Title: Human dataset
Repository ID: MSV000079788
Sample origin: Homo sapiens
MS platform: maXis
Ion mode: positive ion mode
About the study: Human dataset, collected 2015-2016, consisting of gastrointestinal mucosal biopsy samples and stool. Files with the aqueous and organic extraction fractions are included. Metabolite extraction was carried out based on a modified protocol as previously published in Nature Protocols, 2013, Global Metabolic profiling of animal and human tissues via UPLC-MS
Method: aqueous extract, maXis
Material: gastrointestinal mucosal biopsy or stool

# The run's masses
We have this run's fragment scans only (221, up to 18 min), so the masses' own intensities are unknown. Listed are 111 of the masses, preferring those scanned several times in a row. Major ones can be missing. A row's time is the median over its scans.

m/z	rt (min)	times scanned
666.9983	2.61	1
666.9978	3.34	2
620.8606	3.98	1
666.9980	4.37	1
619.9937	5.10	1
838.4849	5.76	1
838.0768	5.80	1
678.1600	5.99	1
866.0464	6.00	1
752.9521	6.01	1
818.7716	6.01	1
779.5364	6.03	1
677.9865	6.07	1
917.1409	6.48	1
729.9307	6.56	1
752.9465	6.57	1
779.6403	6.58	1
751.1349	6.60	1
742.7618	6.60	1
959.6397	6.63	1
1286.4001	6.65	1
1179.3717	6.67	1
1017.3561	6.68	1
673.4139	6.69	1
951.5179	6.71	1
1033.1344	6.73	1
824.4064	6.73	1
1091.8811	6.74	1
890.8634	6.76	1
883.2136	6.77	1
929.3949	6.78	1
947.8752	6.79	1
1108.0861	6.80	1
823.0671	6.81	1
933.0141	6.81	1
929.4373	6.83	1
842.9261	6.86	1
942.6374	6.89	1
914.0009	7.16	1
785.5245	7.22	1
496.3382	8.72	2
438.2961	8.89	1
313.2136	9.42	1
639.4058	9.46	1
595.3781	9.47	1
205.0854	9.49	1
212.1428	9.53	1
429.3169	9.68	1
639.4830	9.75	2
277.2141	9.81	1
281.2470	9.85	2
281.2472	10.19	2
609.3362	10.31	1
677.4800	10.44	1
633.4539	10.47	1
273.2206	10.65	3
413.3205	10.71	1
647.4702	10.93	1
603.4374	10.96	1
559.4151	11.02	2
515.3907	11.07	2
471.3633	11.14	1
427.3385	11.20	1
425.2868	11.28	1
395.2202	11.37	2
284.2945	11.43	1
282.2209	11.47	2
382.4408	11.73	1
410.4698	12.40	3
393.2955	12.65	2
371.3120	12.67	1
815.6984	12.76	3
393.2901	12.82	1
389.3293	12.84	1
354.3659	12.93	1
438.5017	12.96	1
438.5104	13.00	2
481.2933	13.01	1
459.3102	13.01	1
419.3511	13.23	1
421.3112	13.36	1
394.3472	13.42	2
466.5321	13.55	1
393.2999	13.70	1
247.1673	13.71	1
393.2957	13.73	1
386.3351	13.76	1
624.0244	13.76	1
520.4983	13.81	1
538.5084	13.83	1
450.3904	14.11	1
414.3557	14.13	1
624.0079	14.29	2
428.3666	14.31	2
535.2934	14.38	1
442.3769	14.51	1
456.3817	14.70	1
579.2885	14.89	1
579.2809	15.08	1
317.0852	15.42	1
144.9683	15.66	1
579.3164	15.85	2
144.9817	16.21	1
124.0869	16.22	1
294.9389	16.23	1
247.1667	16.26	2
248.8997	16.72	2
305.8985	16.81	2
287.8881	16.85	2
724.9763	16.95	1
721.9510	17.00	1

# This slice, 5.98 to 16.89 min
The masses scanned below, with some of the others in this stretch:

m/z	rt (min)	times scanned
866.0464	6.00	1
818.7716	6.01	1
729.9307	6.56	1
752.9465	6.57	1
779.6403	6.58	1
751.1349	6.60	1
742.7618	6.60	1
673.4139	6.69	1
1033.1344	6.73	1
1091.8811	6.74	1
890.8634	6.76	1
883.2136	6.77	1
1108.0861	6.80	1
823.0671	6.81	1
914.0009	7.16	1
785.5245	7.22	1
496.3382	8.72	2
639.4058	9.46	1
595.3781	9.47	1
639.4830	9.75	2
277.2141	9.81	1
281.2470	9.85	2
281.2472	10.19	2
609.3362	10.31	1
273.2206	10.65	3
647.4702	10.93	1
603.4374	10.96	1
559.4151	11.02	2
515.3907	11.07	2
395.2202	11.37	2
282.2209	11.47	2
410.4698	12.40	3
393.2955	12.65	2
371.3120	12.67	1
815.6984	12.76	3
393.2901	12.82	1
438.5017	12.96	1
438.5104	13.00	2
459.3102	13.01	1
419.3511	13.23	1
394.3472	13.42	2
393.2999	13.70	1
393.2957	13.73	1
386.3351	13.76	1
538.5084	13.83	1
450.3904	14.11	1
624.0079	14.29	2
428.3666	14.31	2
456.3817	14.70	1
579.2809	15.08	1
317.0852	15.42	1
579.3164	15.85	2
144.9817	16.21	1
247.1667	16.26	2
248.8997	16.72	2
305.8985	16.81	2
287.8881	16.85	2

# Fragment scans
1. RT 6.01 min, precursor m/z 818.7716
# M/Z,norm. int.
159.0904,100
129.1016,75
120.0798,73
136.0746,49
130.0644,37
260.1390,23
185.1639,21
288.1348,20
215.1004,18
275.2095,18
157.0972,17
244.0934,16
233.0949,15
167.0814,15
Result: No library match. No formula scored well.

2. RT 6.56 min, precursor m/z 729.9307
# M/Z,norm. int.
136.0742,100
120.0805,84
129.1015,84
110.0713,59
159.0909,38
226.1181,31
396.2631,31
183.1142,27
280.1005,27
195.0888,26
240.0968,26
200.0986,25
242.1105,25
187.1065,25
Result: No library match. No formula scored well. By mass alone: 159.0909 C10H11N2+, 120.0805 C8H10N+. Often a marker: 159.0909 (tryptophan immonium), 120.0805 (phenylalanine immonium); isomers are possible.

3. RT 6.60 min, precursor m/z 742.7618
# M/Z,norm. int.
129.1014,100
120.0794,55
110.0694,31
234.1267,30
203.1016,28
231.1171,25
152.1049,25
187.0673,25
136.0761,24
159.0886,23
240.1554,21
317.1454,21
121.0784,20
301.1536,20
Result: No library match. No formula scored well. By mass alone: 136.0761 C8H10NO+. Often a marker: 136.0761 (tyrosine immonium); isomers are possible.

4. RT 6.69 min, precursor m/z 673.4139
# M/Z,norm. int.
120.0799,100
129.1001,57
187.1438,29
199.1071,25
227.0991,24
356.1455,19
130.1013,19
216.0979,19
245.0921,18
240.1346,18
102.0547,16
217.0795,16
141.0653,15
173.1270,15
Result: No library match. No formula scored well. By mass alone: 102.0547 C4H8NO2+.

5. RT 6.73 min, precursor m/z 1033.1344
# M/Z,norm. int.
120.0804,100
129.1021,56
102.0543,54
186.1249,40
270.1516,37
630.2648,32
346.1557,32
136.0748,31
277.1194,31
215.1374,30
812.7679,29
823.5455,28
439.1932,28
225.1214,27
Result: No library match. No formula scored well. By mass alone: 120.0804 C8H10N+, 102.0543 C4H8NO2+. Often a marker: 120.0804 (phenylalanine immonium); isomers are possible.

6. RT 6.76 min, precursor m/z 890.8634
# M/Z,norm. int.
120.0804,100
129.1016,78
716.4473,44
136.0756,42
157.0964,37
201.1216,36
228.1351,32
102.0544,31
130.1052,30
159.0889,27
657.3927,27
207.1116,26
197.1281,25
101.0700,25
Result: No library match. No formula scored well. By mass alone: 120.0804 C8H10N+, 102.0544 C4H8NO2+, 101.0700 C4H9N2O+. Often a marker: 120.0804 (phenylalanine immonium); isomers are possible.

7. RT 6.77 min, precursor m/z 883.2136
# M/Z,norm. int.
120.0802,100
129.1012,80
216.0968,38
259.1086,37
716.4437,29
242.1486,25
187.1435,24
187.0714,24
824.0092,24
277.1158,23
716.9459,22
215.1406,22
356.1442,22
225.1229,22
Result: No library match. No formula scored well. By mass alone: 120.0802 C8H10N+. Often a marker: 120.0802 (phenylalanine immonium); isomers are possible.

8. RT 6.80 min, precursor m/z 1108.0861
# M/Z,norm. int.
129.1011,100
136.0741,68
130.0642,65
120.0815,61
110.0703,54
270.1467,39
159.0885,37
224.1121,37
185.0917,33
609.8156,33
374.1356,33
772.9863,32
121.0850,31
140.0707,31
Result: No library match. No formula scored well. By mass alone: 121.0850 C5H13O3+, 120.0815 C8H10N+. Often a marker: 120.0815 (phenylalanine immonium); isomers are possible.

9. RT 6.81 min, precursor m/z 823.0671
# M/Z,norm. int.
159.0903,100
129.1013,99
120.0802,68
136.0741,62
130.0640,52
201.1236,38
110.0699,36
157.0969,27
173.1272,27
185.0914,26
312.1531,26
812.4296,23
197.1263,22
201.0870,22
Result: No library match. No formula scored well. By mass alone: 120.0802 C8H10N+. Often a marker: 120.0802 (phenylalanine immonium); isomers are possible.

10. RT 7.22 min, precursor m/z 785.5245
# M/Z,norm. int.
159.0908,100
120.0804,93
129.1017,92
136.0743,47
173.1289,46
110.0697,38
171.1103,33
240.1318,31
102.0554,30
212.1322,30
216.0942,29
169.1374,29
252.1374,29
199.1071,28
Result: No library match. No formula scored well. By mass alone: 120.0804 C8H10N+, 102.0554 C4H8NO2+. Often a marker: 120.0804 (phenylalanine immonium); isomers are possible.

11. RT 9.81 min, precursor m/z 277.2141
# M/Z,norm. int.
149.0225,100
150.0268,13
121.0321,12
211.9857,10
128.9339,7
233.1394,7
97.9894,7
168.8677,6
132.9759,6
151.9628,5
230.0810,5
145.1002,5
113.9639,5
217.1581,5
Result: Tentative composition C18H29O2+. This scan alone may not settle the call. Some main peaks are unassigned, so the spectrum may be mixed.

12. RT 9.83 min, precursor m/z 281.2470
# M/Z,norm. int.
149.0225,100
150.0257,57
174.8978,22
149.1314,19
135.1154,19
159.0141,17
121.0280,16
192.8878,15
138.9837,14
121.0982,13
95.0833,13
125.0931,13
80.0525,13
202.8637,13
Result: Tentative composition C18H33O2+. Some main peaks are unassigned, so the spectrum may be mixed.

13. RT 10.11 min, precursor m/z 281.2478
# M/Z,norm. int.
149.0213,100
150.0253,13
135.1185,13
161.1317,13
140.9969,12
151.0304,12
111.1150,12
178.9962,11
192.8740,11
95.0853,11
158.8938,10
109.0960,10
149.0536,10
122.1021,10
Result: Tentative composition C18H33O2+. Some main peaks are unassigned, so the spectrum may be mixed.

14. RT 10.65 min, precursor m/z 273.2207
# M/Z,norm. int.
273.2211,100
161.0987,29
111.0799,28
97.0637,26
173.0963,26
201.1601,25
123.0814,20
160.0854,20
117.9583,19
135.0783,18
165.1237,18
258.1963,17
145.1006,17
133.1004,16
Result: The ion is C19H29O+.

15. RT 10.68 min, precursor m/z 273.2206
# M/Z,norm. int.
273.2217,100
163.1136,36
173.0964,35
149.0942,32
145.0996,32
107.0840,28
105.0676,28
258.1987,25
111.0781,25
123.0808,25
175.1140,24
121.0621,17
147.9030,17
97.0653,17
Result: Tentative composition C19H29O+. Some main peaks are unassigned, so the spectrum may be mixed.

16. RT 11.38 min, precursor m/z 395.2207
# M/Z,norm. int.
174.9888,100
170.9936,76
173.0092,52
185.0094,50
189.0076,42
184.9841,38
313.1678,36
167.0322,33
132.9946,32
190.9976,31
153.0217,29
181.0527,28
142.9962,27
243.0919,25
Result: Likely metal adduct ion. This scan alone may not settle the call. Confidence 0.66.

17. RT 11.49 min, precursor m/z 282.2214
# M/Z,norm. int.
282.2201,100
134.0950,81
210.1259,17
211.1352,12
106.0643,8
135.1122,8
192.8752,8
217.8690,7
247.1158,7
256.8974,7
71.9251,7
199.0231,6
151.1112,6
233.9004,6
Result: C20H28N+; most likely C20H27N as [M+H]+. No structure assigned. Confidence 0.83.
Chance of each structure for C20H27N [M+H]+: N-phenyl-4-(2,4,4-trimethylpentan-2-yl)aniline, CC(C)(C)CC(C)(C)c1ccc(Nc2ccccc2)cc1, p=0.20 | DBDPA, CC(C)(C)c1ccc(Nc2ccc(C(C)(C)C)cc2)cc1, p=0.13 | none of these, p=0.67
Peak assignments: 106.0643: C7H8N+ (C13H20 lost) | 134.0950: C9H12N+ (C11H16 lost) | 210.1259: C15H16N+ (C5H12 lost) | 282.2201: C20H28N+ (precursor)

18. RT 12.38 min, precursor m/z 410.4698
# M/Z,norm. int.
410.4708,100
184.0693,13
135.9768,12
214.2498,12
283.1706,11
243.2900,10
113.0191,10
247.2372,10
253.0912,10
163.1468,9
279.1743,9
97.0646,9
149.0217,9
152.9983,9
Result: Tentative composition C28H60N+. This scan alone may not settle the call.

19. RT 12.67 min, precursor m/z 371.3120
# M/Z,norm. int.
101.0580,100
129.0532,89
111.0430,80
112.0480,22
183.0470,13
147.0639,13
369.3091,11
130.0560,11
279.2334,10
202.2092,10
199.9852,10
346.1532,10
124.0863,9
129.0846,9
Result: The ion is C22H43O4+. This scan alone may not settle the call. Some main peaks are unassigned, so the spectrum may be mixed.

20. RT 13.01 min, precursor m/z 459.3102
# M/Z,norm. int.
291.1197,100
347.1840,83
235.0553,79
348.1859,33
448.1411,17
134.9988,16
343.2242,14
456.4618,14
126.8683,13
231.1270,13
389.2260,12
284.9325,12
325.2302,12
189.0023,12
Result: Tentative composition C28H43O5+.

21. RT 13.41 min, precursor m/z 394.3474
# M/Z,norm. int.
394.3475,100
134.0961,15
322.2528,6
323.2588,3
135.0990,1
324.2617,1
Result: Tentatively DODPA, CC(C)(C)CC(C)(C)c1ccc(Nc2ccc(C(C)(C)CC(C)(C)C)cc2)cc1 (C28H43N, [M+H]+). Confidence 0.57. Class: Benzene and substituted derivatives.
Chance of each structure for C28H43N [M+H]+: DODPA, CC(C)(C)CC(C)(C)c1ccc(Nc2ccc(C(C)(C)CC(C)(C)C)cc2)cc1, p=0.57 | CCCCCC(C)(C)c1ccc(Nc2ccc(C(C)(C)CCCCC)cc2)cc1, p=0.12 | CCC(C)(C)C(C)(C)c1ccc(Nc2ccc(C(C)(C)C(C)(C)CC)cc2)cc1, p=0.04 | none of these, p=0.27
Peak assignments: 134.0961: C9H12N+ | 322.2528: C23H32N+ (C5H12 lost) | 394.3475: C28H44N+ (precursor)

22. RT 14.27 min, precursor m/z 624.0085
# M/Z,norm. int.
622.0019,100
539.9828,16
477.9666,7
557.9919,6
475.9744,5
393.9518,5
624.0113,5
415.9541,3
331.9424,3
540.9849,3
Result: Likely inorganic or metal-containing ion. This scan alone may not settle the call. Confidence 0.78.

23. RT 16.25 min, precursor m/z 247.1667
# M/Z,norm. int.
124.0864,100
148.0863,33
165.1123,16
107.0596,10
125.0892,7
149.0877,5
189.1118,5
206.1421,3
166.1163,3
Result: Tentative composition C12H19N6+. Confidence 0.74.
Peak assignments: 107.0596: C6H7N2+ (C6H12N4 lost) | 124.0864: C6H10N3+ (C6H9N3 lost) | 148.0863: C8H10N3+ (C4H9N3 lost) | 165.1123: C8H13N4+ (C4H6N2 lost) | 189.1118: C10H13N4+ (C2H6N2 lost)

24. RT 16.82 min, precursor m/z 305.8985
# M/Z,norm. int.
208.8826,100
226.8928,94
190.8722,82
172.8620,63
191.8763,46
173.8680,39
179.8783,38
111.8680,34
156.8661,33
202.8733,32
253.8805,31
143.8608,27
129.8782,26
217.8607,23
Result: Likely inorganic or metal-containing ion. This scan alone may not settle the call. Confidence 0.77.

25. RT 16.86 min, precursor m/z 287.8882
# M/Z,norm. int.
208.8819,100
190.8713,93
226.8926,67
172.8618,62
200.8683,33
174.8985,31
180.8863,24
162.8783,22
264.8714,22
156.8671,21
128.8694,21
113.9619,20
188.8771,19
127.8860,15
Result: Likely inorganic or metal-containing ion. This scan alone may not settle the call. Confidence 0.78.

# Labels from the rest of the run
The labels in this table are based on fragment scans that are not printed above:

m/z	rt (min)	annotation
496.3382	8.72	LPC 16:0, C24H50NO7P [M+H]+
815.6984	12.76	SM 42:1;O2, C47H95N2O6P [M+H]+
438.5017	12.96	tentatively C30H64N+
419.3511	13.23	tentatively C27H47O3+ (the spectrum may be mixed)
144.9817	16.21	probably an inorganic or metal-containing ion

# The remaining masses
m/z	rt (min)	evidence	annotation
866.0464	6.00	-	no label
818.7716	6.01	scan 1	no label
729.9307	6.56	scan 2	no label
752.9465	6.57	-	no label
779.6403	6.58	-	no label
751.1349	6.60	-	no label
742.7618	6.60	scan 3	no label
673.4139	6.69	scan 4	no label
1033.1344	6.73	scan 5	no label
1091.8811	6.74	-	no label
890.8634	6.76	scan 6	no label
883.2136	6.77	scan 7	no label
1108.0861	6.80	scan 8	no label
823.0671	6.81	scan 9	no label
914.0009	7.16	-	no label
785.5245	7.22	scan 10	no label
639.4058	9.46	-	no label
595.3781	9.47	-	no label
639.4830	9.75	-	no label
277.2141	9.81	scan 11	tentatively C18H29O2+ (the spectrum may be mixed)
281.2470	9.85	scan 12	tentatively C18H33O2+ (the spectrum may be mixed)
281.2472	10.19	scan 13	tentatively C18H33O2+ (the spectrum may be mixed)
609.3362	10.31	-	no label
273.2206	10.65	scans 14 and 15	probably C19H29O+
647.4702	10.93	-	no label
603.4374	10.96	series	probably a PEG-type polymer or detergent, in a series with steps of C2H4O
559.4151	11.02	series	probably a PEG-type polymer or detergent, in a series with steps of C2H4O
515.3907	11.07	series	probably a PEG-type polymer or detergent, in a series with steps of C2H4O
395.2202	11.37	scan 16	probably a metal adduct ion
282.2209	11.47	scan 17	probably C20H27N [M+H]+
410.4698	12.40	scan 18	tentatively C28H60N+
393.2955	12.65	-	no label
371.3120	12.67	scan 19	probably C22H43O4+ (the spectrum may be mixed)
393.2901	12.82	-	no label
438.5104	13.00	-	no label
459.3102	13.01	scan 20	tentatively C28H43O5+
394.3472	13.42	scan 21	tentatively DODPA, C28H43N [M+H]+, usually a lab contaminant
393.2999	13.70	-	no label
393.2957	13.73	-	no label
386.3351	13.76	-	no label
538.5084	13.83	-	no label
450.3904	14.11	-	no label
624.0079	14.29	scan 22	probably an inorganic or metal-containing ion
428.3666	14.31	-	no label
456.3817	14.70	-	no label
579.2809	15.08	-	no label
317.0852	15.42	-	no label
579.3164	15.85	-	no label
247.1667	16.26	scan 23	tentatively C12H19N6+
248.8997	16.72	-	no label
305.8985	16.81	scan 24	probably an inorganic or metal-containing ion
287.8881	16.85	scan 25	probably an inorganic or metal-containing ion